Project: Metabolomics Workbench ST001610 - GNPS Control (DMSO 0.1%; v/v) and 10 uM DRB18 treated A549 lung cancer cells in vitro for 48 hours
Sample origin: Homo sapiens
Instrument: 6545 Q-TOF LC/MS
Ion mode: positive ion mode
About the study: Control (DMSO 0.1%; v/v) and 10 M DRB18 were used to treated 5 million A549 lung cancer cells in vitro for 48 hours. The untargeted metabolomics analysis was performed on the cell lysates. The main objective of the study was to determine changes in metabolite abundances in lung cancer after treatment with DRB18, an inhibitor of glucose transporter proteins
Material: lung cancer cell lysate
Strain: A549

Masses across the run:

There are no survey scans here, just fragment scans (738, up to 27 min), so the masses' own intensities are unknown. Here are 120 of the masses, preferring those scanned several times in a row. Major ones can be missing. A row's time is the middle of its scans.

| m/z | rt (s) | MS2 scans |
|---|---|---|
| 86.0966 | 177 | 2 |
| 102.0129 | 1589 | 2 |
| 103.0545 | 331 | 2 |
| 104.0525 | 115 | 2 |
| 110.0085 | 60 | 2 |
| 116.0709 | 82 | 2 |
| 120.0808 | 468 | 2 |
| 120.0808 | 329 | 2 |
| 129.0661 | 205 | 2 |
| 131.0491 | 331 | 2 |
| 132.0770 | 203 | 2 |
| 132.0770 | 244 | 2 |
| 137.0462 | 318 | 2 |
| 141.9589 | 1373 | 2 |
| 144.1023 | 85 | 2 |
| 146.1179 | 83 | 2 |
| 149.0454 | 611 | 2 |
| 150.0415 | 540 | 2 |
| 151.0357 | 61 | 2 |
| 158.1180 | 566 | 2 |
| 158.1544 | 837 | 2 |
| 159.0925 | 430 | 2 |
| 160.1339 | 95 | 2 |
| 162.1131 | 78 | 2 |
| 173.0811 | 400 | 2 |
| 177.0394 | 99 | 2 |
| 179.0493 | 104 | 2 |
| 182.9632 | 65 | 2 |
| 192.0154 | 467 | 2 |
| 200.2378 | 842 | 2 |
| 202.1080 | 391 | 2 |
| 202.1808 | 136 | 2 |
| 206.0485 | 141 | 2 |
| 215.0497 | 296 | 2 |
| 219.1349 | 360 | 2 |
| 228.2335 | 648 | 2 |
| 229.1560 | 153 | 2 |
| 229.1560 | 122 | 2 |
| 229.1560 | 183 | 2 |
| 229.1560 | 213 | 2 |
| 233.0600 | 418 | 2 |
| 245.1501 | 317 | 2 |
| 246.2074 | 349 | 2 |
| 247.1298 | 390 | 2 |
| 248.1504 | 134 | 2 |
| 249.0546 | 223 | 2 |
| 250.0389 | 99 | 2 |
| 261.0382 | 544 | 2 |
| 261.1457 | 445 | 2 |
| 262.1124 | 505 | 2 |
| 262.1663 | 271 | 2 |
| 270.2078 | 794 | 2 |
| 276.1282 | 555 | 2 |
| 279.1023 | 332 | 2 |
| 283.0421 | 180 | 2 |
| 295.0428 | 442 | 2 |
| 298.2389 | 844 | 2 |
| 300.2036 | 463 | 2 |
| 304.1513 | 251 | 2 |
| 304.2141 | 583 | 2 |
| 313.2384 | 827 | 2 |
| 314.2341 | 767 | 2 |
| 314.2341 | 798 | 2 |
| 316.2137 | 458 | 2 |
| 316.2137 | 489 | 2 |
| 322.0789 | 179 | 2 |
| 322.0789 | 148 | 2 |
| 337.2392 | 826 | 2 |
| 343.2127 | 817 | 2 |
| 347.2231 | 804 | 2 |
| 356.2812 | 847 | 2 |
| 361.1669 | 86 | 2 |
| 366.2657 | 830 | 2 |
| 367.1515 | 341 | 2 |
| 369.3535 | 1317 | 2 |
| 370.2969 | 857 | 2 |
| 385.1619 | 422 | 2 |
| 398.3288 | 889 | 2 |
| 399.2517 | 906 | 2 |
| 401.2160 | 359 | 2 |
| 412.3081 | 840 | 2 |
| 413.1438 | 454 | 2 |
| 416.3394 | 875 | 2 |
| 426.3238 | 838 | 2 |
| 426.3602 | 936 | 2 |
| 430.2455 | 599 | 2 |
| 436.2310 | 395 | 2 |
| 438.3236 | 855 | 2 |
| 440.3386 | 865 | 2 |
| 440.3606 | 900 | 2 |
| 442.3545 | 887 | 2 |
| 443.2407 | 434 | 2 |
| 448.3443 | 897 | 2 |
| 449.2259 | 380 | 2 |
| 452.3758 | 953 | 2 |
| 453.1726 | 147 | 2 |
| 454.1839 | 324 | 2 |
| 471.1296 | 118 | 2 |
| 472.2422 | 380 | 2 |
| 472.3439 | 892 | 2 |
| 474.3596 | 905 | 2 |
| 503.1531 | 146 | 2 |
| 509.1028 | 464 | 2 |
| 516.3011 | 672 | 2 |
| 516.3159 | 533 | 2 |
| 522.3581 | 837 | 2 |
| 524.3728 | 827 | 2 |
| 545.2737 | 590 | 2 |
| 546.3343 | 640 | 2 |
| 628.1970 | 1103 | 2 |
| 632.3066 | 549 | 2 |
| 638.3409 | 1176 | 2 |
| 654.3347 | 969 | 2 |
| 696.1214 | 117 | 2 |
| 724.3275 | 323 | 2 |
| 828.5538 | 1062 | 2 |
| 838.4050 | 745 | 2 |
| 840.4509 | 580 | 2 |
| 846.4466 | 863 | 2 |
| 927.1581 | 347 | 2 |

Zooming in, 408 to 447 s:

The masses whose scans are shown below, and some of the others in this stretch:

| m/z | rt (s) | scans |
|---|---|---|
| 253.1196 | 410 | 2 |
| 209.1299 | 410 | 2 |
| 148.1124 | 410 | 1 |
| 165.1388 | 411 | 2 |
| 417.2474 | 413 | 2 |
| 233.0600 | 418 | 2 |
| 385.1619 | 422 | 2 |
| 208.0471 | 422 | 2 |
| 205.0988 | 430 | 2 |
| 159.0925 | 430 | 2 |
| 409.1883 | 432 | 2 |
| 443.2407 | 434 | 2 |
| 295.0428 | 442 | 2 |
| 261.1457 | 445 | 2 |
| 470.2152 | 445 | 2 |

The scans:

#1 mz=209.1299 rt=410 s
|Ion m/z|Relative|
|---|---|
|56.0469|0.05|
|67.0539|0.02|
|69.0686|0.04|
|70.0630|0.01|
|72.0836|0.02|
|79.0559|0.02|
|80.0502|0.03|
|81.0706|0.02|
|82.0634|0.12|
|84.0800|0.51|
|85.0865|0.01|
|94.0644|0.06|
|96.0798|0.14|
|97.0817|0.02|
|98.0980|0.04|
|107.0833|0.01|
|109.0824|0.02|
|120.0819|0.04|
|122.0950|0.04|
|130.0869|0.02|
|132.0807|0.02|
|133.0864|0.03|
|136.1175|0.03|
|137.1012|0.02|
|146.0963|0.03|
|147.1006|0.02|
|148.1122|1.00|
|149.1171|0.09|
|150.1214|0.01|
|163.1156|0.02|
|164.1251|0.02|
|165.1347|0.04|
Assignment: By mass alone: 148.1122 C10H14N+. Tentative formulas, best first: C11H17N2O2+ 0.34.

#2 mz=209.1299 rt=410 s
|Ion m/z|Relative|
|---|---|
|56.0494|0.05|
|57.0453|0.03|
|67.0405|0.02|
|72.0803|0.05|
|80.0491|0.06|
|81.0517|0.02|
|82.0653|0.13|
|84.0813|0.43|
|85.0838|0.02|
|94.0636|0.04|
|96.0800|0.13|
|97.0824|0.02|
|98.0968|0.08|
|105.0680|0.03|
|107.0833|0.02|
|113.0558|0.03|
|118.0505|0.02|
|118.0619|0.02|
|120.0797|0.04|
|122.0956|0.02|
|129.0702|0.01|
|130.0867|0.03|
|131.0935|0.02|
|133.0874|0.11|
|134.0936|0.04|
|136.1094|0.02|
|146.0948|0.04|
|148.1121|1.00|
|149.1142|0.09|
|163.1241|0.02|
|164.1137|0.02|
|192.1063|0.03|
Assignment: The ion is C11H17N2O2+.
Annotated peaks:
  56.0494 C3H6N+ loss of C8H11NO2
  72.0803 C4H10N+ loss of C7H7NO2
  80.0491 C5H6N+ loss of C6H11NO2
  82.0653 C5H8N+ loss of C6H9NO2
  84.0813 C5H10N+ loss of C6H7NO2
  96.0800 C6H10N+ loss of C5H7NO2
  98.0968 C6H12N+ loss of C5H5NO2
  148.1121 C10H14N+ loss of CH3NO2

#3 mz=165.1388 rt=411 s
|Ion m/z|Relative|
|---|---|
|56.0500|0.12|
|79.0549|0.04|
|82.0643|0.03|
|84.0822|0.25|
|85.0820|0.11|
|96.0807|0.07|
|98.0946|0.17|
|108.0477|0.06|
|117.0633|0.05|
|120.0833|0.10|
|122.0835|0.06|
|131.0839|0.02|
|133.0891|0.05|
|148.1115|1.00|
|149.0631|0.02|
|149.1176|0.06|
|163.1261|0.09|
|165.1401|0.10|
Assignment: Mass differences fit NH3 to 148.1115. Tentative formulas, best first: C10H17N2+ 0.81. Top candidate: [M+H]+ of C10H16N2. If C10H17N2+: fragments: 148.1115 C10H14N+, 96.0807 C6H10N+, 79.0549 C6H7+, 56.0500 C3H6N+.

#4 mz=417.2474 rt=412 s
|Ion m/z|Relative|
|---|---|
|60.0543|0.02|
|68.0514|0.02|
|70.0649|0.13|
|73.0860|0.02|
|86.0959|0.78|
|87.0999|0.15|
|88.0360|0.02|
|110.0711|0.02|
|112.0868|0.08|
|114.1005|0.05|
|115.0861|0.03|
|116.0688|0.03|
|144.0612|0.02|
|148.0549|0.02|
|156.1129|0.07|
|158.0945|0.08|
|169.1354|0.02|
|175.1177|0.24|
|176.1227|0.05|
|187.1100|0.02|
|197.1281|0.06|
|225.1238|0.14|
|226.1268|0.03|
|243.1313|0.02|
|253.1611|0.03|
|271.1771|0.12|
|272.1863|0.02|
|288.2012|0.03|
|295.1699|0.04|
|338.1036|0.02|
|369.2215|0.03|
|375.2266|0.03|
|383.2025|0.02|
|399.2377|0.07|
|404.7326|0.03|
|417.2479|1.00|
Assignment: Ion C17H33N6O6+, likely [M+H]+ of C17H32N6O6; structure open. Class: Polypeptides.
Annotated peaks:
  70.0649 C4H8N+
  86.0959 C5H12N+
  112.0868 C5H10N3+
  115.0861 C5H11N2O+
  156.1129 C7H14N3O+
  197.1281 C10H17N2O2+
  225.1238 C11H17N2O3+ loss of C6H16N4O3
  253.1611 C7H21N6O4+ loss of C10H12O2
  271.1771 C12H23N4O3+ loss of C5H10N2O3
  417.2479 C17H33N6O6+ precursor

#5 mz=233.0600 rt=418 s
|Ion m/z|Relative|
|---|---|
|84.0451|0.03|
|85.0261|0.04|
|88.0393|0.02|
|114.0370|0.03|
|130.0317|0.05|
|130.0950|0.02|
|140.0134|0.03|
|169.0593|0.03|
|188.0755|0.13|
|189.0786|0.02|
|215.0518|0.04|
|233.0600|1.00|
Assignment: Ion formula probably C8H13N2O4S+. This scan alone may not settle the call.

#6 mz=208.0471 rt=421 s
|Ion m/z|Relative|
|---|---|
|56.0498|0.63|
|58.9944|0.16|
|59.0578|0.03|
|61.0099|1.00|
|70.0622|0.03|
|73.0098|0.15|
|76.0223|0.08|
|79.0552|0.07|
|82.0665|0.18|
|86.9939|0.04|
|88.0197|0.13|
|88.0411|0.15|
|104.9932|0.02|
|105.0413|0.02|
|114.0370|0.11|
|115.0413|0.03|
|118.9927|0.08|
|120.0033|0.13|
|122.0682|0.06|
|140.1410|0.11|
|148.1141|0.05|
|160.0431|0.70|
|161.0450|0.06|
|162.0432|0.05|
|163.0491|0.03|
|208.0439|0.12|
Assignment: Ion formula probably C7H14NO2S2+. Class: Carboxylic acids and derivatives.
Structure candidates, most likely first:
  CSCCC1NC(C(=O)O)CS1 as [M+H]+, p=0.24
  CSCCC(O)NC(CS)C(=O)O as [M+H-H2O]+ (in silico), p=0.05
  other, p=0.71
Annotated peaks:
  56.0498 C3H6N+ loss of C4H8O2S2
  58.9944 C2H3S+ loss of C5H11NO2S
  61.0099 C2H5S+ loss of C5H9NO2S
  73.0098 C3H5S+ loss of C4H9NO2S
  76.0223 C2H6NS+ loss of C5H8O2S
  79.0552 C6H7+
  114.0370 C5H8NS+ loss of C2H6O2S
  160.0431 C6H10NO2S+ loss of CH4S
  208.0439 C7H14NO2S2+ precursor

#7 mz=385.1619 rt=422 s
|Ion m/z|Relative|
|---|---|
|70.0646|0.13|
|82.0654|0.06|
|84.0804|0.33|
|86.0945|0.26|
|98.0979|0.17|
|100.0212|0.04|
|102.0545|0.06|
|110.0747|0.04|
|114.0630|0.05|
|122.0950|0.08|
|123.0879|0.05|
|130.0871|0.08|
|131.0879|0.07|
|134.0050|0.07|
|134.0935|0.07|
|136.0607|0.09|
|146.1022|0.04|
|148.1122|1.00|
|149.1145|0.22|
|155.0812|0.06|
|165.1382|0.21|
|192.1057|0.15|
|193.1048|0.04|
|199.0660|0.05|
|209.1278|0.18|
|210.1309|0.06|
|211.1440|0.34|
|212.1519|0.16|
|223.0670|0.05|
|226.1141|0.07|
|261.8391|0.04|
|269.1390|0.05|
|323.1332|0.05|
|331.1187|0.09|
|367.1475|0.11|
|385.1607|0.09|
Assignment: Mass differences fit C6H8O6 to 209.1278. By mass alone: 165.1382 C10H17N2+, 148.1122 C10H14N+, 102.0545 C4H8NO2+, 84.0804 C5H10N+, 82.0654 C5H8N+, 70.0646 C4H8N+. Commonly read as 84.0804 (lysine or pipecolate immonium), though other structures fit.

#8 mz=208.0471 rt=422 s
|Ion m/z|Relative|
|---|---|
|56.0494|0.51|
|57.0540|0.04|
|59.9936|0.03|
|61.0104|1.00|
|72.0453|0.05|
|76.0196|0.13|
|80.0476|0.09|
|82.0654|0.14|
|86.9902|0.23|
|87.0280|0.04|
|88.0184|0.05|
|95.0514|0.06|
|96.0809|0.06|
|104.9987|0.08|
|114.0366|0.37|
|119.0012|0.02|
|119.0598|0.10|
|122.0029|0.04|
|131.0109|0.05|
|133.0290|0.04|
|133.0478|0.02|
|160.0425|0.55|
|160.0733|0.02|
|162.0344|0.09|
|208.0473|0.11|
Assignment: Ion formula probably C7H14NO2S2+. Class: Carboxylic acids and derivatives.
Structure candidates, most likely first:
  CSCCC1NC(C(=O)O)CS1 as [M+H]+, p=0.23
  CSCCC(O)NC(CS)C(=O)O as [M+H-H2O]+ (in silico), p=0.05
  other, p=0.72
Annotated peaks:
  56.0494 C3H6N+ loss of C4H8O2S2
  61.0104 C2H5S+ loss of C5H9NO2S
  72.0453 C3H6NO+ loss of C4H8OS2
  82.0654 C5H8N+ loss of C2H6O2S2
  86.9902 C3H3OS+ loss of C4H11NOS
  96.0809 C6H10N+ loss of CH4O2S2
  114.0366 C5H8NS+ loss of C2H6O2S
  160.0425 C6H10NO2S+ loss of CH4S
  208.0473 C7H14NO2S2+ precursor

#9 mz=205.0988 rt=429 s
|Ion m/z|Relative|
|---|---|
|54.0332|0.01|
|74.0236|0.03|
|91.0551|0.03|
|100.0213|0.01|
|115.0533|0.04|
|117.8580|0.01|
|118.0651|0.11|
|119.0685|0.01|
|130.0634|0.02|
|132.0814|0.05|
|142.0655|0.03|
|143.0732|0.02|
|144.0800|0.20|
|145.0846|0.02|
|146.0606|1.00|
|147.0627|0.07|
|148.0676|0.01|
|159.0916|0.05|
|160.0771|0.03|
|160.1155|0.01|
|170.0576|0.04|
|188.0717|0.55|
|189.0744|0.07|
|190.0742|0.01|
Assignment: Putatively Tryptophan (C11H12N2O2, [M+H]+): NC(Cc1c[nH]c2ccccc12)C(=O)O Stereochemistry is not determined.
Annotated peaks:
  74.0236 C2H4NO2+ loss of C9H9N
  91.0551 C7H7+ loss of C4H6N2O2
  115.0533 C9H7+ loss of C2H6N2O2
  118.0651 C8H8N+ loss of C3H5NO2
  132.0814 C9H10N+ loss of C2H3NO2
  142.0655 C10H8N+ loss of CH5NO2
  144.0800 C10H10N+ loss of CH3NO2
  146.0606 C9H8NO+ loss of C2H5NO
  159.0916 C10H11N2+ tryptophan immonium

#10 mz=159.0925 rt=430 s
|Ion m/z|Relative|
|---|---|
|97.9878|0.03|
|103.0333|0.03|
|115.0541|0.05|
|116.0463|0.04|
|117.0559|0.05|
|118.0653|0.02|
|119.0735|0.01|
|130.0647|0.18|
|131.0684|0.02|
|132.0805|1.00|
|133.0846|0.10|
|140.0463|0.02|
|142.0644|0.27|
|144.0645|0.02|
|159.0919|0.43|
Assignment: Ion C10H11N2+, likely [M+H]+ of C10H10N2; structure open.
Structure candidates for C10H10N2 [M+H]+, most likely first:
  1,2,3,4-tetrahydropyrrolo[2,3-b]indole, c1ccc2c3c([nH]c2c1)NCC3, p=0.15
  other, p=0.85
Annotated peaks:
  115.0541 C9H7+ loss of CH4N2
  130.0647 C9H8N+ loss of CH3N
  132.0805 C9H10N+ loss of HCN
  142.0644 C10H8N+ loss of NH3
  159.0919 C10H11N2+ precursor

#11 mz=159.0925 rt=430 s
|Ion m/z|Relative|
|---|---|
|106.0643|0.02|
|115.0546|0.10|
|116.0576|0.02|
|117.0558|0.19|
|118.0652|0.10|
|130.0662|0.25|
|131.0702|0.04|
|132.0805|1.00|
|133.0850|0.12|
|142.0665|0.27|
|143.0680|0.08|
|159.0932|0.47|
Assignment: Ion C10H11N2+, likely [M+H]+ of C10H10N2; structure open. This scan alone may not settle the call.
Structure candidates for C10H10N2 [M+H]+, most likely first:
  1,2,3,4-tetrahydropyrrolo[2,3-b]indole, c1ccc2c3c([nH]c2c1)NCC3, p=0.13
  other, p=0.87
Annotated peaks:
  115.0546 C9H7+ loss of CH4N2
  118.0652 C8H8N+ loss of C2H3N
  132.0805 C9H10N+ loss of HCN
  159.0932 C10H11N2+ precursor

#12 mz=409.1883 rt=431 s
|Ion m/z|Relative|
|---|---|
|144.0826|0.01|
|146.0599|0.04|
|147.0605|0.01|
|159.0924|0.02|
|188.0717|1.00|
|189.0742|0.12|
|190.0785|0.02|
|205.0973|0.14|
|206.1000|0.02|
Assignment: The ion is C22H25N4O4+.

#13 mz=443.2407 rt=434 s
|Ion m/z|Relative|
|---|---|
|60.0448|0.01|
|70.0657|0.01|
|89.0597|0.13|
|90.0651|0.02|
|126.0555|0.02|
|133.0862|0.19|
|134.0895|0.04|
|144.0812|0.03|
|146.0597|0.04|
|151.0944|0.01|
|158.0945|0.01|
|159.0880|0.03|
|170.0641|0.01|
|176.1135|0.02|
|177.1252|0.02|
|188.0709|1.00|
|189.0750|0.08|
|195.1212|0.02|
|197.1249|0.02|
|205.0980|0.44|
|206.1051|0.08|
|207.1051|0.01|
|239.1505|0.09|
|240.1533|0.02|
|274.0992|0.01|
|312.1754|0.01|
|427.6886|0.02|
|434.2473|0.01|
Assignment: By mass alone: 133.0862 C6H13O3+, 89.0597 C4H9O2+. Commonly read as 133.0862 (polyethylene glycol unit), though other structures fit.

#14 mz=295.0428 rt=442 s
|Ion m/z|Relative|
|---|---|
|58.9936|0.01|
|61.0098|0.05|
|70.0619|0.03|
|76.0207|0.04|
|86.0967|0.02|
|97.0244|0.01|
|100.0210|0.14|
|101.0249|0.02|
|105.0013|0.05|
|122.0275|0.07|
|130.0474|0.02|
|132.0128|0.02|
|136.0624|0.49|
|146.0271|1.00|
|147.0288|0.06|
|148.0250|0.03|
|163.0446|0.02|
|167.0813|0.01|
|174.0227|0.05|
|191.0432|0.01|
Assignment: Ion formula probably C9H15N2O5S2+. Class: Carboxylic acids and derivatives.
Structure candidates for C9H14N2O5S2 [M+H]+, most likely first:
  CC1(C(=O)NC(CS)C(=O)O)NC(C(=O)O)CS1 (in silico), p=0.07
  O=C(O)C(CS)NC(=O)C1CSCC(C(=O)O)N1 (in silico), p=0.03
  other, p=0.90
Annotated peaks:
  61.0098 C2H5S+
  100.0210 C4H6NS+ loss of C5H9NO5S
  105.0013 C3H5O2S+ loss of C6H10N2O3S
  122.0275 C3H8NO2S+ loss of C6H7NO3S
  136.0624 C7H8N2O+•
  146.0271 C5H8NO2S+ loss of C4H7NO3S
  174.0227 C6H8NO3S+ loss of C3H7NO2S

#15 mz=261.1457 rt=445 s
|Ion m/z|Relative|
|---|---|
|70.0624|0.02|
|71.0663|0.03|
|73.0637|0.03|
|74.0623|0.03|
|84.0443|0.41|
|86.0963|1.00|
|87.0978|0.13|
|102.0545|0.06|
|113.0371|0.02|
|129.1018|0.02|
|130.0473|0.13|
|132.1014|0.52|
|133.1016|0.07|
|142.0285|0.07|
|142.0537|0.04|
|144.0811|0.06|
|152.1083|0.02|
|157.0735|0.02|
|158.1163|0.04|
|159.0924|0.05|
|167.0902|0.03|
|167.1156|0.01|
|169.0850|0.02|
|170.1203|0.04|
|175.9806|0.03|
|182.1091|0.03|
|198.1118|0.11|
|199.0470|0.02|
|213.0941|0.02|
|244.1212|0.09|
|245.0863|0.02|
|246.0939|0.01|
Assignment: Tentative: gamma-Glutamylleucine (C11H20N2O5, [M+H]+), CC(C)CC(N=C(O)CCC(N)C(=O)O)C(=O)O, or a close isomer.
Annotated peaks:
  84.0443 C4H6NO+ loss of C7H15NO4
  86.0963 C5H12N+ loss of C6H9NO5
  102.0545 C4H8NO2+ loss of C7H13NO3
  132.1014 C6H14NO2+ loss of C5H7NO3
  169.0850 C9H13O3+ loss of C2H8N2O2
  198.1118 C10H16NO3+ loss of CH5NO2

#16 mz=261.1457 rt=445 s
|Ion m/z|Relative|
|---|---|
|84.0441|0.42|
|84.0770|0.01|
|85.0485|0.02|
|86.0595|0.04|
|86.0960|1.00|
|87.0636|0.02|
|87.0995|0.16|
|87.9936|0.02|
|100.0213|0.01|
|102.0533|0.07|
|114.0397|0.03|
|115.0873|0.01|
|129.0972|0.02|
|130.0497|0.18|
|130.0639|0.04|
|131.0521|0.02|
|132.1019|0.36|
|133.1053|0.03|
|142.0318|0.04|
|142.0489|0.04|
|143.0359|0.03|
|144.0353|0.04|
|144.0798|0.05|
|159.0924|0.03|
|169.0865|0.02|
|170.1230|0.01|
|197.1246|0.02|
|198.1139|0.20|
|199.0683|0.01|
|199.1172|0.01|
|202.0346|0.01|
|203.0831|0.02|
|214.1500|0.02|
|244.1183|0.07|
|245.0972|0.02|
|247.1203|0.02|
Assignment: Formula C11H20N2O5, ion [M+H]+. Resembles gamma-Glutamylleucine (CC(C)CC(N=C(O)CCC(N)C(=O)O)C(=O)O) but not peak for peak; possibly an isomer.
Annotated peaks:
  84.0441 C4H6NO+ loss of C7H15NO4
  86.0595 C4H8NO+ loss of C7H13NO4
  86.0960 C5H12N+ loss of C6H9NO5
  130.0497 C5H8NO3+ loss of C6H13NO2
  132.1019 C6H14NO2+ loss of C5H7NO3
  142.0489 C6H8NO3+ loss of C5H13NO2
  169.0865 C9H13O3+ loss of C2H8N2O2
  244.1183 C11H18NO5+ loss of NH3

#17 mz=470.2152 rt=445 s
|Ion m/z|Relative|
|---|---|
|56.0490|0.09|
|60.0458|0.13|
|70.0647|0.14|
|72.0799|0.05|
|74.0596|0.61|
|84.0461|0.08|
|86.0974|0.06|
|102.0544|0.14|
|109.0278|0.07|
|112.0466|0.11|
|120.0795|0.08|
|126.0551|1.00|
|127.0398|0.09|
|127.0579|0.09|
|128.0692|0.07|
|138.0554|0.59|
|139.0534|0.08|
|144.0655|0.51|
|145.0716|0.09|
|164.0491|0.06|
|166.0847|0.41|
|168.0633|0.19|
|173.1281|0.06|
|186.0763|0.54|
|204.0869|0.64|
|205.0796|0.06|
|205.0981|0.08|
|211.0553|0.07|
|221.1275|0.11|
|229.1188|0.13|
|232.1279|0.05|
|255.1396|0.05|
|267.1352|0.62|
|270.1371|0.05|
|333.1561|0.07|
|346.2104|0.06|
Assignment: Ion C21H32N3O9+, likely [M+H]+ of C21H31N3O9; structure open. Class: Carboxylic acids and derivatives.
Structure candidates for C21H31N3O9 [M+H]+, most likely first:
  CC(=O)NC1C(OC(C)C(N)C(=O)NC(Cc2ccccc2)C(=O)O)OC(CO)C(O)C1O (in silico), p=0.22
  other, p=0.78
Annotated peaks:
  56.0490 C3H6N+
  70.0647 C4H8N+
  72.0799 C4H10N+
  74.0596 C3H8NO+
  102.0544 C4H8NO2+
  109.0278 C6H5O2+
  126.0551 C6H8NO2+
  127.0398 C6H7O3+
  138.0554 C7H8NO2+
  139.0534 C11H7+
  144.0655 C6H10NO3+
  173.1281 C8H17N2O2+
  186.0763 C8H12NO4+
  204.0869 C8H14NO5+
  205.0981 C11H13N2O2+
  221.1275 C12H17N2O2+
  229.1188 C10H17N2O4+
  232.1279 C9H18N3O4+
  267.1352 C13H19N2O4+

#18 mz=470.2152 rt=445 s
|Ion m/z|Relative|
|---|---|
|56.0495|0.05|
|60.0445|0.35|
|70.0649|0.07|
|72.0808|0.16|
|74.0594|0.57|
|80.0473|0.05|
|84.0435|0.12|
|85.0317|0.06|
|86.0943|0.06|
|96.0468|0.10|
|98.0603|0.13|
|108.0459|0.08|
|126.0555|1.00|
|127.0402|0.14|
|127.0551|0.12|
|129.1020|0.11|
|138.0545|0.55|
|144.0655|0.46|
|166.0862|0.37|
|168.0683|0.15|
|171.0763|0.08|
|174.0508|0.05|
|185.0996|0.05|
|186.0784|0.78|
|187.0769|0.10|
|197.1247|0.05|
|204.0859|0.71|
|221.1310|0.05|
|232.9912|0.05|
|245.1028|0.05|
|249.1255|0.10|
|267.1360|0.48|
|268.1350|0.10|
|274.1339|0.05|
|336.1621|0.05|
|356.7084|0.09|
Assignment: Ion C21H32N3O9+, likely [M+H]+ of C21H31N3O9; structure open. Class: Carboxylic acids and derivatives.
Structure candidates for C21H31N3O9 [M+H]+, most likely first:
  CC(=O)NC1C(OC(C)C(N)C(=O)NC(Cc2ccccc2)C(=O)O)OC(CO)C(O)C1O (in silico), p=0.22
  other, p=0.78
Annotated peaks:
  56.0495 C3H6N+
  60.0445 C2H6NO+
  70.0649 C4H8N+
  72.0808 C4H10N+
  74.0594 C3H8NO+
  84.0435 C4H6NO+
  98.0603 C5H8NO+
  126.0555 C6H8NO2+
  127.0551 C10H7+
  129.1020 C6H13N2O+
  138.0545 C7H8NO2+
  144.0655 C6H10NO3+
  166.0862 C9H12NO2+
  168.0683 C11H8N2+•
  171.0763 C7H11N2O3+
  174.0508 C5H8N3O4+
  186.0784 C11H10N2O+•
  204.0859 C8H14NO5+
  245.1028 C11H17O6+
  249.1255 C16H15N3+•
  274.1339 C18H16N3+

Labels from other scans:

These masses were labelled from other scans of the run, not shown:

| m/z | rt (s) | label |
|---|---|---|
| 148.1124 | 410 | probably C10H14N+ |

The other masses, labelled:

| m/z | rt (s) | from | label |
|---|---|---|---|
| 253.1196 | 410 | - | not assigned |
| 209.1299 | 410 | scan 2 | C11H17N2O2+ |
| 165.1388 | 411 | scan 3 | not assigned |
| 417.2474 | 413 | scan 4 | probably C17H32N6O6 [M+H]+ |
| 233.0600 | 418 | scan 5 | tentatively C8H13N2O4S+ |
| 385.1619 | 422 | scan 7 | not assigned |
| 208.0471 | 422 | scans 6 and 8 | tentatively C7H14NO2S2+ |
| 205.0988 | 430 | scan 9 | putatively Tryptophan, C11H12N2O2 [M+H]+ |
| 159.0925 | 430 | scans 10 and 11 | probably C10H10N2 [M+H]+ |
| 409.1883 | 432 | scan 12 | probably C22H25N4O4+ |
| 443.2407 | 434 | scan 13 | not assigned |
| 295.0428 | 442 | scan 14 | tentatively C9H15N2O5S2+ |
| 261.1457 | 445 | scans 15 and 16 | tentatively gamma-Glutamylleucine or an isomer, C11H20N2O5 [M+H]+ |
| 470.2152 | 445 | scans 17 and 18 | probably C21H31N3O9 [M+H]+ |